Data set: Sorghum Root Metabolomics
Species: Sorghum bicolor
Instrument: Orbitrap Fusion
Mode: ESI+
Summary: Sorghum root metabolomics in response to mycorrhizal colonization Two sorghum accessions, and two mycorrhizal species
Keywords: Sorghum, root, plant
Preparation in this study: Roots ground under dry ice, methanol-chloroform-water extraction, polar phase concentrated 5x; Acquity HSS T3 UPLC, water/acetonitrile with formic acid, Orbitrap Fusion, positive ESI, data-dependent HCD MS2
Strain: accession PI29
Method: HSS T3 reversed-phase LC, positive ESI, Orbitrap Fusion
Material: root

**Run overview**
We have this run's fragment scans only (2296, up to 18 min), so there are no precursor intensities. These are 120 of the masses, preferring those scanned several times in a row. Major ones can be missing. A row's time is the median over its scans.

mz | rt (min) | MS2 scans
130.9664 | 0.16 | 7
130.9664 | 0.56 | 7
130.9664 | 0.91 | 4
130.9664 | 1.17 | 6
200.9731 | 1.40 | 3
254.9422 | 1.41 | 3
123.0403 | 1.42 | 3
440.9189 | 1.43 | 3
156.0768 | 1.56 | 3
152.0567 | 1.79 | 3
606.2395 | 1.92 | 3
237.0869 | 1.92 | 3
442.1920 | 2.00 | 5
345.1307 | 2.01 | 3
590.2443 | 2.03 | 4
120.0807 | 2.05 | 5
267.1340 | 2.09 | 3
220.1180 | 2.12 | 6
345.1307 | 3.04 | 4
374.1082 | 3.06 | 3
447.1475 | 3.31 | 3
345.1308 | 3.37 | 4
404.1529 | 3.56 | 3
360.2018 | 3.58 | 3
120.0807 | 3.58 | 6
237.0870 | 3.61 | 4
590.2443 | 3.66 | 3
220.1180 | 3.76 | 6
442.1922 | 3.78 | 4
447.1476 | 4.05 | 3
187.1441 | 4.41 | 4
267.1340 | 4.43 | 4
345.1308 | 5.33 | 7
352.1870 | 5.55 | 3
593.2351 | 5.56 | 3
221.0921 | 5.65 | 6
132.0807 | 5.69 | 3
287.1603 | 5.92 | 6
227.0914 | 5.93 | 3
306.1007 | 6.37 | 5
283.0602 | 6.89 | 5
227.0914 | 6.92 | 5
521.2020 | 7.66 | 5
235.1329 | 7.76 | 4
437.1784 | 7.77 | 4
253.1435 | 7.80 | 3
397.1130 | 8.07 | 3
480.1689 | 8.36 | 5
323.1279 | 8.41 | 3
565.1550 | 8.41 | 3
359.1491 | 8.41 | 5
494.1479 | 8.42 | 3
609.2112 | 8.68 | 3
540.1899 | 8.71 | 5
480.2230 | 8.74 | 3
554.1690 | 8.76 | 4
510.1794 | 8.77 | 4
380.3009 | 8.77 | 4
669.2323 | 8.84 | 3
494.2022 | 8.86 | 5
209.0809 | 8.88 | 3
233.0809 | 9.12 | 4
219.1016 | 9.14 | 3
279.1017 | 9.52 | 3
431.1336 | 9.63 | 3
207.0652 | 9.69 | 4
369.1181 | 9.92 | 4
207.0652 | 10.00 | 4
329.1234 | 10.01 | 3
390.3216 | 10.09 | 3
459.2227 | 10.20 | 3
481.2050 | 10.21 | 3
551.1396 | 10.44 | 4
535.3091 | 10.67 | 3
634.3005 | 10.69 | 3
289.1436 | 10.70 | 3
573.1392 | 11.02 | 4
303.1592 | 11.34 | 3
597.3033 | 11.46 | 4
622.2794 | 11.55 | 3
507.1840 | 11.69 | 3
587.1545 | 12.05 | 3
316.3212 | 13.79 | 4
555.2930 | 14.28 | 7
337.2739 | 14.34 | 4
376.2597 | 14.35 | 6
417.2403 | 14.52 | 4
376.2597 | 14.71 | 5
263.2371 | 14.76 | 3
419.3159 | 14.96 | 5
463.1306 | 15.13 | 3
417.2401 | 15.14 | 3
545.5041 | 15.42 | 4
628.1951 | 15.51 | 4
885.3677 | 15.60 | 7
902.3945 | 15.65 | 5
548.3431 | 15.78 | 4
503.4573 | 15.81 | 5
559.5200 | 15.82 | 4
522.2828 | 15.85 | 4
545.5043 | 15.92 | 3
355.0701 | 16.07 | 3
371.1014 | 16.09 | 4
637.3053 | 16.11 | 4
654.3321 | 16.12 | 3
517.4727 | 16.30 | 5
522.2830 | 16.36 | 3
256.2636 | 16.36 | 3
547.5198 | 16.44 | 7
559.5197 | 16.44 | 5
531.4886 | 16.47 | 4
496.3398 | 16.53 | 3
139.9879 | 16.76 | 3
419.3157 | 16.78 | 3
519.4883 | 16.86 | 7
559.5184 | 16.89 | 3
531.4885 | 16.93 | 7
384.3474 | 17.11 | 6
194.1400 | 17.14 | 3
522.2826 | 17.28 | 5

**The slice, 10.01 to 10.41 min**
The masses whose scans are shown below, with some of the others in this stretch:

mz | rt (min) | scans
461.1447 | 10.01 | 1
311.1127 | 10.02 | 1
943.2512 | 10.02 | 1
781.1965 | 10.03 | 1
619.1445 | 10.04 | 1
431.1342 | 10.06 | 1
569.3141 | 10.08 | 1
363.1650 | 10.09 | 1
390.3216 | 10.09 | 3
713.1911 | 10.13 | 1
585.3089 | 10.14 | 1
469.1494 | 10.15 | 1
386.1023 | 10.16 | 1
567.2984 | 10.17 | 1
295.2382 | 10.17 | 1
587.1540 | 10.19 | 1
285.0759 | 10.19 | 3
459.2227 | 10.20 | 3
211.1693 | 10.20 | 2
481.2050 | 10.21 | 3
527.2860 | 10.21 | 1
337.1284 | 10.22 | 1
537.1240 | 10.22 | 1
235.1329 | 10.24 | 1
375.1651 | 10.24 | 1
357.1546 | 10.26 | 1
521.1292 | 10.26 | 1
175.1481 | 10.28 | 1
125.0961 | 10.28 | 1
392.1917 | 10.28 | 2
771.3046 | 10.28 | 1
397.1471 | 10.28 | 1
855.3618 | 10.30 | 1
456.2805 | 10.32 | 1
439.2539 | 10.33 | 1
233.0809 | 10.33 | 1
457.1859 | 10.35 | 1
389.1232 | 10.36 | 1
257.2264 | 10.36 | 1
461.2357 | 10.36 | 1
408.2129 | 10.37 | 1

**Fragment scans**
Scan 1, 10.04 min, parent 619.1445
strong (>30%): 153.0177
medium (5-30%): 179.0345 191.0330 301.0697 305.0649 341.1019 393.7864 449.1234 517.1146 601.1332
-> C32H27O13+; most likely C32H26O13 as [M+H]+. No structure assigned.
Fragment ions: m/z 153.0177 C7H5O4+ | m/z 191.0330 C10H7O4+ | m/z 301.0697 C16H13O6+ | m/z 305.0649 C15H13O7+ | m/z 601.1332 C32H25O12+ (H2O lost)

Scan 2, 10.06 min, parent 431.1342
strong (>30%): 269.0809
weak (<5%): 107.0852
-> Ion formula probably C22H23O9+. This scan alone may not settle the call.
Fragment ions: m/z 107.0852 C8H11+ | m/z 269.0809 C16H13O4+

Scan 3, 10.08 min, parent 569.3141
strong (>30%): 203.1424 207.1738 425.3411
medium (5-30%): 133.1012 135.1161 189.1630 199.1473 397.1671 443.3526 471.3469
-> C30H49O8S+; most likely C30H48O8S as [M+H]+. No structure assigned.
Fragment ions: m/z 133.1012 C10H13+ | m/z 135.1161 C10H15+ | m/z 189.1630 C14H21+ | m/z 199.1473 C15H19+ | m/z 203.1424 C14H19O+ | m/z 207.1738 C14H23O+ | m/z 397.1671 C20H29O6S+ | m/z 425.3411 C29H45O2+

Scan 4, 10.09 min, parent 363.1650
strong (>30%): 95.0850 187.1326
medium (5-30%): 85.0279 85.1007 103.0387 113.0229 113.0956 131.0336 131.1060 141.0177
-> Composition C16H27O9+; not identified further.
Fragment ions: m/z 85.0279 C4H5O2+ | m/z 85.1007 C6H13+ | m/z 95.0850 C7H11+ | m/z 103.0387 C4H7O3+ | m/z 113.0229 C5H5O3+ | m/z 113.0956 C7H13O+ | m/z 131.0336 C5H7O4+ | m/z 131.1060 C7H15O2+ | m/z 141.0177 C6H5O4+ | m/z 187.1326 C10H19O3+

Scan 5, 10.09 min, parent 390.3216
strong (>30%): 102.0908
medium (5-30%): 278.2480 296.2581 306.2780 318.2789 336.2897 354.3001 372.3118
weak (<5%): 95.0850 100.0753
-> C21H44NO5+; most likely C21H43NO5 as [M+H]+. No structure assigned.
Fragment ions: m/z 95.0850 C7H11+ | m/z 100.0753 C5H10NO+ | m/z 102.0908 C5H12NO+ | m/z 296.2581 C18H34NO2+ | m/z 306.2780 C20H36NO+ | m/z 318.2789 C21H36NO+

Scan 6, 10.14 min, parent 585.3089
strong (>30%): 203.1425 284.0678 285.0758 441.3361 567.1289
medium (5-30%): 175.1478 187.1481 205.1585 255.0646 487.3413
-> Ion formula probably C30H49O9S+.
Fragment ions: m/z 175.1478 C13H19+ | m/z 187.1481 C14H19+ | m/z 203.1425 C14H19O+ | m/z 205.1585 C14H21O+ | m/z 255.0646 C15H11O4+ | m/z 284.0678 C16H12O5+• | m/z 441.3361 C29H45O3+ | m/z 487.3413 C30H47O5+ (H2O4S lost)

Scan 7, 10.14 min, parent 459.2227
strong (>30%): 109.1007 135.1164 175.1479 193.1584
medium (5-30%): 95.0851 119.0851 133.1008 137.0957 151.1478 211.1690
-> Tentatively CC1=CC(=O)CC(C)(C)C1CCC(C)OC1OC(COC(=O)CC(=O)O)C(O)C(O)C1O or a related isomer (C22H34O10, [M+H]+). Likely class: Fatty Acyls.
Fragment ions: m/z 95.0851 C7H11+ | m/z 109.1007 C8H13+ | m/z 119.0851 C9H11+ | m/z 133.1008 C10H13+ | m/z 135.1164 C10H15+ | m/z 137.0957 C9H13O+ | m/z 151.1478 C11H19+ | m/z 175.1479 C13H19+ | m/z 193.1584 C13H21O+ | m/z 211.1690 C13H23O2+

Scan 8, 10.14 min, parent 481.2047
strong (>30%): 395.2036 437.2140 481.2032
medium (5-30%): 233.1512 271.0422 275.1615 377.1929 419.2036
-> Elutes with scan 7, and together they fit one molecule, C22H34O10, as [M+H]+ there and [M+Na]+ here. So this ion is probably C22H34NaO10+.
Fragment ions: m/z 233.1512 C13H22NaO2+ | m/z 271.0422 C9H12NaO8+ | m/z 275.1615 C15H24NaO3+ | m/z 377.1929 C19H30NaO6+ | m/z 395.2036 C19H32NaO7+ (C3H2O3 lost) | m/z 419.2036 C21H32NaO7+ (CH2O3 lost) | m/z 437.2140 C21H34NaO8+ (CO2 lost) | m/z 481.2032 C22H34NaO10+ (precursor)
Ranked candidates for C22H34O10 [M+Na]+: CC1=CC(=O)CC(C)(C)C1CCC(C)OC1OC(COC(=O)CC(=O)O)C(O)C(O)C1O 0.35 | none of these 0.65

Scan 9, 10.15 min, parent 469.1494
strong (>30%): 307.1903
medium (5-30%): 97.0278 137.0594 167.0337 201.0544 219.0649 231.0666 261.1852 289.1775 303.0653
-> Low-mass fragments fit 137.0594 C8H9O2+, 97.0278 C5H5O2+.

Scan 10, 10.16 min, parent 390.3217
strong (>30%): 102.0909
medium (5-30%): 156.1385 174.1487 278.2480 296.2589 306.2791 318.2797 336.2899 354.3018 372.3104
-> C21H44NO5+; most likely C21H43NO5 as [M+H]+. No structure assigned.
Fragment ions: m/z 102.0909 C5H12NO+ | m/z 156.1385 C9H18NO+ | m/z 174.1487 C9H20NO2+ | m/z 372.3104 C21H42NO4+ (H2O lost)

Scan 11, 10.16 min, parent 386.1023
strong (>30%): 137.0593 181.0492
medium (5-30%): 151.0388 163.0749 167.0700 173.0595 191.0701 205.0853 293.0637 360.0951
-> Low-mass fragments fit 167.0700 C9H11O3+, 137.0593 C8H9O2+. Tentative formulas, best first: C15H20N3O7S+ 0.19.

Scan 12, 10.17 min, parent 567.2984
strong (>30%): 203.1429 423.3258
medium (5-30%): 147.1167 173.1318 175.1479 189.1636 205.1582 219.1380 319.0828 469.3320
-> C30H47O8S+; most likely C30H46O8S as [M+H]+. No structure assigned.
Fragment ions: m/z 147.1167 C11H15+ | m/z 173.1318 C13H17+ | m/z 175.1479 C13H19+ | m/z 189.1636 C14H21+ | m/z 203.1429 C14H19O+ | m/z 205.1582 C14H21O+ | m/z 219.1380 C14H19O2+ | m/z 319.0828 C13H19O7S+

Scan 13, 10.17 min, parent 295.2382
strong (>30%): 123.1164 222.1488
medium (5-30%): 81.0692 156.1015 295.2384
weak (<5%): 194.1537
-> C17H31N2O2+; most likely C17H30N2O2 as [M+H]+. No structure assigned.
Fragment ions: m/z 81.0692 C6H9+ | m/z 123.1164 C9H15+ | m/z 156.1015 C8H14NO2+ | m/z 194.1537 C12H20NO+ | m/z 222.1488 C13H20NO2+ (C4H11N lost) | m/z 295.2384 C17H31N2O2+ (precursor)
Ranked candidates for C17H30N2O2 [M+H]+: CC1(C)CC(N2C(=O)CC(C(C)(C)C)C2=O)CC(C)(C)N1 0.07 | CCC(C)C1CC(=O)N(C2CC(C)(C)NC(C)(C)C2)C1=O 0.05 | CCCCC1CC(=O)N(C2CC(C)(C)NC(C)(C)C2)C1=O 0.04 | CC(C)CC1CC(=O)N(C2CC(C)(C)NC(C)(C)C2)C1=O 0.03 | none of these 0.81

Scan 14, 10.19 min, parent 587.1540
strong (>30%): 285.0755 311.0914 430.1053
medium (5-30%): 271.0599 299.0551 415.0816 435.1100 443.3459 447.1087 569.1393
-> Ion formula probably C32H27O11+. This scan alone may not settle the call.

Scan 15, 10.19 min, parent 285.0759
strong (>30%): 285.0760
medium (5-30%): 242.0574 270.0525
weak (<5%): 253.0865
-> Composition C16H13O5+; not identified further.

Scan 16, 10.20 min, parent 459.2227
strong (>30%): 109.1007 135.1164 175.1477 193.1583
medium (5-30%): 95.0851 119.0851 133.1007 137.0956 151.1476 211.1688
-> Tentatively CC1=CC(=O)CC(C)(C)C1CCC(C)OC1OC(COC(=O)CC(=O)O)C(O)C(O)C1O or a related isomer (C22H34O10, [M+H]+).
Fragment ions: m/z 95.0851 C7H11+ | m/z 109.1007 C8H13+ | m/z 119.0851 C9H11+ | m/z 133.1007 C10H13+ | m/z 135.1164 C10H15+ | m/z 137.0956 C9H13O+ | m/z 151.1476 C11H19+ | m/z 175.1477 C13H19+ | m/z 193.1583 C13H21O+ | m/z 211.1688 C13H23O2+

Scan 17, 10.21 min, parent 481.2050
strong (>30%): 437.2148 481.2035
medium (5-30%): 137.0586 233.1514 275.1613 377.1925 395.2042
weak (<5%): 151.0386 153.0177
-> Elutes with scan 7, and the two masses fit one molecule, C22H34O10, as [M+H]+ there and [M+Na]+ here. So this ion is probably C22H34NaO10+.

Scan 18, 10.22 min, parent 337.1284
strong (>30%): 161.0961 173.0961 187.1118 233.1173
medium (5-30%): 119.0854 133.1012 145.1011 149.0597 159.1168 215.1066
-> C17H21O7+; most likely C17H20O7 as [M+H]+. No structure assigned.
Fragment ions: m/z 119.0854 C9H11+ | m/z 133.1012 C10H13+ | m/z 145.1011 C11H13+ | m/z 149.0597 C9H9O2+ | m/z 159.1168 C12H15+ | m/z 161.0961 C11H13O+ | m/z 173.0961 C12H13O+ | m/z 187.1118 C13H15O+ | m/z 215.1066 C14H15O2+ | m/z 233.1173 C14H17O3+

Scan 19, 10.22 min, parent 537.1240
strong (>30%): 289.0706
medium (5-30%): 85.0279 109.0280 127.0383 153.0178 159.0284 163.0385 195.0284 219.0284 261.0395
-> Tentatively O=C(O)CC(=O)OCC1OC(Oc2cc(O)c3c(c2)OC(c2ccc(O)c(O)c2)CC3=O)C(O)C(O)C1O or a related isomer (C24H24O14, [M+H]+).
Fragment ions: m/z 85.0279 C4H5O2+ | m/z 109.0280 C6H5O2+ | m/z 127.0383 C6H7O3+ | m/z 153.0178 C7H5O4+ | m/z 159.0284 C6H7O5+ | m/z 163.0385 C9H7O3+ | m/z 195.0284 C9H7O5+ | m/z 219.0284 C11H7O5+ | m/z 261.0395 C13H9O6+ | m/z 289.0706 C15H13O6+
Ranked candidates for C24H24O14 [M+H]+: O=C(O)CC(=O)OCC1OC(Oc2cc(O)c3c(c2)OC(c2ccc(O)c(O)c2)CC3=O)C(O)C(O)C1O 0.38 | O=C(O)CC(=O)OCC1OC(Oc2cc(O)cc3c2C(=O)CC(c2ccc(O)c(O)c2)O3)C(O)C(O)C1O (in silico) 0.06 | none of these 0.56

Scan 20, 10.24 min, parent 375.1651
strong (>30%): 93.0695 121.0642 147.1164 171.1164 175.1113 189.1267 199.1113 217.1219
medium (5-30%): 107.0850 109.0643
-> Tentatively CC(CC=CCC(C)C(CC(=O)O)OC(=O)CC(=O)O)C(O)CC(=O)O or a related isomer (C17H26O9, [M+H]+).
Fragment ions: m/z 93.0695 C7H9+ | m/z 107.0850 C8H11+ | m/z 109.0643 C7H9O+ | m/z 121.0642 C8H9O+ | m/z 147.1164 C11H15+ | m/z 171.1164 C13H15+ | m/z 175.1113 C12H15O+ | m/z 189.1267 C13H17O+ | m/z 199.1113 C14H15O+ | m/z 217.1219 C14H17O2+

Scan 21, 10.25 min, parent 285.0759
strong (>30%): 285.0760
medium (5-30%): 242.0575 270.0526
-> Composition C16H13O5+; not identified further.

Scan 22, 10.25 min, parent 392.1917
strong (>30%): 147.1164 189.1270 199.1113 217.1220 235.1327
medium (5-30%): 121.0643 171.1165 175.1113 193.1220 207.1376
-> Comes out with scan 20, and the two masses fit one molecule, C17H26O9, as [M+H]+ there and [M+NH4]+ here. Likely CC(CC=CCC(C)C(CC(=O)O)OC(=O)CC(=O)O)C(O)CC(=O)O or a close isomer (C17H26O9, [M+NH4]+).
Fragment ions: m/z 121.0643 C8H9O+ | m/z 147.1164 C11H15+ | m/z 171.1165 C13H15+ | m/z 175.1113 C12H15O+ | m/z 189.1270 C13H17O+ | m/z 193.1220 C12H17O2+ | m/z 199.1113 C14H15O+ | m/z 207.1376 C13H19O2+ | m/z 217.1220 C14H17O2+ | m/z 235.1327 C14H19O3+

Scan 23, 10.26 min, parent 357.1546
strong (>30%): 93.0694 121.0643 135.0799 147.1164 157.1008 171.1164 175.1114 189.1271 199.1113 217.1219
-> Elutes with scan 22, and together they fit one molecule, C17H26O9, as [M+NH4]+ there and [M+H-H2O]+ here. That would make the ion C17H25O8+.
Fragment ions: m/z 93.0694 C7H9+ | m/z 121.0643 C8H9O+ | m/z 135.0799 C9H11O+ | m/z 147.1164 C11H15+ | m/z 157.1008 C12H13+ | m/z 171.1164 C13H15+ | m/z 175.1114 C12H15O+ | m/z 189.1271 C13H17O+ | m/z 199.1113 C14H15O+ | m/z 217.1219 C14H17O2+

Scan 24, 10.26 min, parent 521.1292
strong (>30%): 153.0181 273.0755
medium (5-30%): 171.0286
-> Composition C24H25O13+; not identified further. Likely class: Flavonoids.
Fragment ions: m/z 153.0181 C7H5O4+ | m/z 171.0286 C7H7O5+ | m/z 273.0755 C15H13O5+

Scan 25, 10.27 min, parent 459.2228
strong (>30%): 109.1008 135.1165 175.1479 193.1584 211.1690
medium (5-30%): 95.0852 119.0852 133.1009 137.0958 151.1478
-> Tentatively CC1=CC(=O)CC(C)(C)C1CCC(C)OC1OC(COC(=O)CC(=O)O)C(O)C(O)C1O or a related isomer (C22H34O10, [M+H]+).
Fragment ions: m/z 95.0852 C7H11+ | m/z 109.1008 C8H13+ | m/z 119.0852 C9H11+ | m/z 133.1009 C10H13+ | m/z 135.1165 C10H15+ | m/z 137.0958 C9H13O+ | m/z 151.1478 C11H19+ | m/z 175.1479 C13H19+ | m/z 193.1584 C13H21O+ | m/z 211.1690 C13H23O2+

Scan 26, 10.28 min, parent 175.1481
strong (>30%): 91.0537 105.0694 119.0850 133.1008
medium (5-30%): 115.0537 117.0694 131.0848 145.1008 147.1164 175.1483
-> Composition C13H19+; not identified further.
Fragment ions: m/z 91.0537 C7H7+ (C6H12 lost) | m/z 105.0694 C8H9+ (C5H10 lost) | m/z 117.0694 C9H9+ (C4H10 lost) | m/z 119.0850 C9H11+ (C4H8 lost) | m/z 131.0848 C10H11+ (C3H8 lost) | m/z 133.1008 C10H13+ (C3H6 lost) | m/z 145.1008 C11H13+ (C2H6 lost) | m/z 147.1164 C11H15+ (C2H4 lost) | m/z 175.1483 C13H19+ (precursor)

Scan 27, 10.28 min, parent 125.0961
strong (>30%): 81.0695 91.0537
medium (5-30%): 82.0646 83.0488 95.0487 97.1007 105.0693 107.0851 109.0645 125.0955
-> C8H13O+; most likely C8H12O as [M+H]+. No structure assigned.
Fragment ions: m/z 81.0695 C6H9+ (C2H4O lost) | m/z 83.0488 C5H7O+ (C3H6 lost) | m/z 91.0537 C7H7+ | m/z 95.0487 C6H7O+ (C2H6 lost) | m/z 97.1007 C7H13+ (CO lost) | m/z 107.0851 C8H11+ (H2O lost) | m/z 109.0645 C7H9O+ (CH4 lost) | m/z 125.0955 C8H13O+ (precursor)
Ranked candidates for C8H12O [M+H]+: 3,4-dimethyl-2-methylidenecyclopentan-1-one, C=C1C(=O)CC(C)C1C 0.06 | 4,4-dimethyl-2-methylidenecyclopentan-1-one, C=C1CC(C)(C)CC1=O 0.04 | none of these 0.90

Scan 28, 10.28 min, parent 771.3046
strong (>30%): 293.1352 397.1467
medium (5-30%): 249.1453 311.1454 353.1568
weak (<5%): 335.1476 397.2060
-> Comes out with scan 22, and together they fit one molecule, C17H26O9, as [M+NH4]+ there and [2M+Na]+ here. The ion is then C34H52NaO18+.
Fragment ions: m/z 249.1453 C13H22NaO3+ | m/z 293.1352 C14H22NaO5+ | m/z 311.1454 C14H24NaO6+ | m/z 335.1476 C18H23O6+ | m/z 353.1568 C16H26NaO7+ | m/z 397.1467 C17H26NaO9+ | m/z 397.2060 C17H33O10+

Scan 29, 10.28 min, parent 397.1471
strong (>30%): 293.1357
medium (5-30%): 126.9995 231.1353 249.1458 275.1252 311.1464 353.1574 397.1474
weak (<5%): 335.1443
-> Comes out with scan 22, and the two masses fit one molecule, C17H26O9, as [M+NH4]+ there and [M+Na]+ here. That would make the ion C17H26NaO9+.
Fragment ions: m/z 126.9995 C3H4NaO4+ | m/z 231.1353 C13H20NaO2+ | m/z 249.1458 C13H22NaO3+ | m/z 275.1252 C14H20NaO4+ | m/z 293.1357 C14H22NaO5+ | m/z 311.1464 C14H24NaO6+ (C3H2O3 lost) | m/z 335.1443 C16H24NaO6+ (CH2O3 lost) | m/z 397.1474 C17H26NaO9+ (precursor)

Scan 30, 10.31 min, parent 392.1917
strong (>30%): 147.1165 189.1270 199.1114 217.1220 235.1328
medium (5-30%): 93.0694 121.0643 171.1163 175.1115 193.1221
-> Elutes with scan 20, and the two masses fit one molecule, C17H26O9, as [M+H]+ there and [M+NH4]+ here. Likely CC(CC=CCC(C)C(CC(=O)O)OC(=O)CC(=O)O)C(O)CC(=O)O or a close isomer (C17H26O9, [M+NH4]+).
Fragment ions: m/z 93.0694 C7H9+ | m/z 121.0643 C8H9O+ | m/z 147.1165 C11H15+ | m/z 171.1163 C13H15+ | m/z 175.1115 C12H15O+ | m/z 189.1270 C13H17O+ | m/z 193.1221 C12H17O2+ | m/z 199.1114 C14H15O+ | m/z 217.1220 C14H17O2+ | m/z 235.1328 C14H19O3+

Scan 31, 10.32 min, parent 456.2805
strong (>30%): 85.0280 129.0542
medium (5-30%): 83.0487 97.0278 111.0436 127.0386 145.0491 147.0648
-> Tentatively CCCCCCCCOC1OC(COC2OC(C)C(O)C(O)C2O)C(O)C(O)C1O or a related isomer (C20H38O10, [M+NH4]+). Likely class: Fatty Acyls.
Fragment ions: m/z 83.0487 C5H7O+ | m/z 85.0280 C4H5O2+ | m/z 97.0278 C5H5O2+ | m/z 111.0436 C6H7O2+ | m/z 127.0386 C6H7O3+ | m/z 129.0542 C6H9O3+ | m/z 145.0491 C6H9O4+ | m/z 147.0648 C6H11O4+
Ranked candidates for C20H38O10 [M+NH4]+: CCCCCCCCOC1OC(COC2OC(C)C(O)C(O)C2O)C(O)C(O)C1O 0.17 | CCCCCCCCOC1OC(CO)C(O)C(O)C1OC1OC(C)C(O)C(O)C1O 0.05 | CCCCCCCCOC1OC(CO)C(OC2OC(C)C(O)C(O)C2O)C(O)C1O 0.05 | CCCCCCCCOC1OC(CO)C(O)C(OC2OC(C)C(O)C(O)C2O)C1O 0.04 | none of these 0.69

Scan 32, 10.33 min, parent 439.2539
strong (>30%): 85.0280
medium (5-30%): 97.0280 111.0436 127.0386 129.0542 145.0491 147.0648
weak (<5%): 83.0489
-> Comes out with scan 31, and the two masses fit one molecule, C20H38O10, as [M+NH4]+ there and [M+H]+ here. So this ion is probably C20H39O10+.
Fragment ions: m/z 83.0489 C5H7O+ | m/z 85.0280 C4H5O2+ | m/z 97.0280 C5H5O2+ | m/z 111.0436 C6H7O2+ | m/z 127.0386 C6H7O3+ | m/z 129.0542 C6H9O3+ | m/z 145.0491 C6H9O4+ | m/z 147.0648 C6H11O4+
Ranked candidates for C20H38O10 [M+H]+: CCCCCCCCOC1OC(CO)C(O)C(O)C1OC1OC(C)C(O)C(O)C1O 0.11 | CCCCCCCCOC1OC(CO)C(OC2OC(C)C(O)C(O)C2O)C(O)C1O 0.04 | CCCCCCCCOC1OC(COC2OC(C)C(O)C(O)C2O)C(O)C(O)C1O 0.04 | CCCCCCCCOC1OC(CO)C(O)C(OC2OC(C)C(O)C(O)C2O)C1O 0.03 | none of these 0.78

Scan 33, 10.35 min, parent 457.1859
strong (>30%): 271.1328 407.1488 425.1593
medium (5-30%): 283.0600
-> Composition C25H29O8+; not identified further.

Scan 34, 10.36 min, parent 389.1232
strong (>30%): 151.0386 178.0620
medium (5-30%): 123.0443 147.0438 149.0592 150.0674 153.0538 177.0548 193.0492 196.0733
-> C20H21O8+; most likely C20H20O8 as [M+H]+. No structure assigned.
Fragment ions: m/z 123.0443 C7H7O2+ | m/z 147.0438 C9H7O2+ | m/z 149.0592 C9H9O2+ | m/z 150.0674 C9H10O2+• | m/z 151.0386 C8H7O3+ | m/z 153.0538 C8H9O3+ | m/z 177.0548 C10H9O3+ | m/z 178.0620 C10H10O3+• | m/z 193.0492 C10H9O4+ | m/z 196.0733 C10H12O4+•
Ranked candidates for C20H20O8 [M+H]+: COc1cc(C2Oc3cc(C=CC=O)cc(OC)c3OC2CO)cc(O)c1O 0.14 | none of these 0.86

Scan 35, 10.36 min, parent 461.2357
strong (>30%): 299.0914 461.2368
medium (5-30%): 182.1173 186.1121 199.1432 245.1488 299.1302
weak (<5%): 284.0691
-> Comes out with scan 31, and together they fit one molecule, C20H38O10, as [M+NH4]+ there and [M+Na]+ here. That would make the ion C20H38NaO10+.

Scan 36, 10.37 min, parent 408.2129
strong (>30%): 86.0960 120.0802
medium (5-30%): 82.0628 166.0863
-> Ion formula probably C20H30N3O6+.
Fragment ions: m/z 86.0960 C5H12N+ | m/z 120.0802 C8H10N+ | m/z 166.0863 C9H12NO2+
Ranked candidates for C20H29N3O6 [M+H]+: CC(C)CC(NC(=O)CCC(N)C(=O)O)C(=O)NC(Cc1ccccc1)C(=O)O (in silico) 0.07 | Leu-Glu-Phe, CC(C)CC(N)C(=O)NC(CCC(=O)O)C(=O)NC(Cc1ccccc1)C(=O)O 0.04 | none of these 0.89

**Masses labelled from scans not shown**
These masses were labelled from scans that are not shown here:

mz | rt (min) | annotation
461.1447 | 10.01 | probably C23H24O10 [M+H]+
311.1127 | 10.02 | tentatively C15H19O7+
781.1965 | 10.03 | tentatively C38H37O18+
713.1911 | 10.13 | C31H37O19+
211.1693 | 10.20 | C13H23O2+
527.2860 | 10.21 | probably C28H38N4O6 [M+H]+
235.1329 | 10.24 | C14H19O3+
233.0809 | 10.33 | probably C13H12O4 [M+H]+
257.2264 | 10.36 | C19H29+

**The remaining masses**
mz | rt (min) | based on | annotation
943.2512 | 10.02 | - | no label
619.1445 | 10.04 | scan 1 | probably C32H26O13 [M+H]+
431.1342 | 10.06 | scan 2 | tentatively C22H23O9+
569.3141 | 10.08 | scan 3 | probably C30H48O8S [M+H]+
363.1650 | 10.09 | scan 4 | C16H27O9+
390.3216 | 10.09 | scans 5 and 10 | probably C21H43NO5 [M+H]+
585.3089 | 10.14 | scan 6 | tentatively C30H49O9S+
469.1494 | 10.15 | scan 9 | no label
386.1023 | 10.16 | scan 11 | no label
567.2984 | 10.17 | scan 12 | probably C30H46O8S [M+H]+
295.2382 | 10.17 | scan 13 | probably C17H30N2O2 [M+H]+
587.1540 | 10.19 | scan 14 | tentatively C32H27O11+
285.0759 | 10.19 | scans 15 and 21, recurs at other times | probably C16H13O5+ (perhaps background, or a peak's tail)
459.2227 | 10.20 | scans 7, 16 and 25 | tentatively CC1=CC(=O)CC(C)(C)C1CCC(C)OC1OC(COC(=O)CC(=O)O)C(O)C(O)C1O or an isomer, C22H34O10 [M+H]+
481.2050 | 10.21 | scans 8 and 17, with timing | probably [M+Na]+ of the molecule that gives 459.2227 (C22H34O10)
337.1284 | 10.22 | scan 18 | probably C17H20O7 [M+H]+
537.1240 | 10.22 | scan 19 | tentatively O=C(O)CC(=O)OCC1OC(Oc2cc(O)c3c(c2)OC(c2ccc(O)c(O)c2)CC3=O)C(O)C(O)C1O or an isomer, C24H24O14 [M+H]+
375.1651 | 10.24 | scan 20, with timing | probably [M+H]+ of the molecule that gives 392.1917 (C17H26O9)
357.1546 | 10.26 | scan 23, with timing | probably [M+H-H2O]+ of the molecule that gives 392.1917 (C17H26O9)
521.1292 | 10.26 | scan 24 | C24H25O13+
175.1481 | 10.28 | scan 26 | C13H19+
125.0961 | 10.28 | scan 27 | probably C8H12O [M+H]+
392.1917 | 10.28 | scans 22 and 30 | likely CC(CC=CCC(C)C(CC(=O)O)OC(=O)CC(=O)O)C(O)CC(=O)O or an isomer, C17H26O9 [M+NH4]+
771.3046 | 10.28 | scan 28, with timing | probably [2M+Na]+ of the molecule that gives 392.1917 (C17H26O9)
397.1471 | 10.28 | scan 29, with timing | probably [M+Na]+ of the molecule that gives 392.1917 (C17H26O9)
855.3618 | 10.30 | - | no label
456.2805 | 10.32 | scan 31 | tentatively CCCCCCCCOC1OC(COC2OC(C)C(O)C(O)C2O)C(O)C(O)C1O or an isomer, C20H38O10 [M+NH4]+
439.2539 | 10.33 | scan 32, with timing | probably [M+H]+ of the molecule that gives 456.2805 (C20H38O10)
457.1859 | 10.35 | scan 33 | probably C25H29O8+
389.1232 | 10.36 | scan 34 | probably C20H20O8 [M+H]+
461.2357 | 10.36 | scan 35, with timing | probably [M+Na]+ of the molecule that gives 456.2805 (C20H38O10)
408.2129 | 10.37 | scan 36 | tentatively C20H30N3O6+

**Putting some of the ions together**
- At 10.20 min, 2 masses probably come from one molecule, tentatively CC1=CC(=O)CC(C)(C)C1CCC(C)OC1OC(COC(=O)CC(=O)O)C(O)C(O)C1O or an isomer (C22H34O10): 459.2227 [M+H]+ and 481.2050 [M+Na]+.
- At 10.28 min, 5 masses probably come from one molecule, likely CC(CC=CCC(C)C(CC(=O)O)OC(=O)CC(=O)O)C(O)CC(=O)O or an isomer (C17H26O9): 392.1917 [M+NH4]+, 375.1651 [M+H]+, 397.1471 [M+Na]+, 357.1546 [M+H-H2O]+ and 771.3046 [2M+Na]+.
- At 10.32 min, 3 masses probably come from one molecule, tentatively CCCCCCCCOC1OC(COC2OC(C)C(O)C(O)C2O)C(O)C(O)C1O or an isomer (C20H38O10): 456.2805 [M+NH4]+, 439.2539 [M+H]+ and 461.2357 [M+Na]+.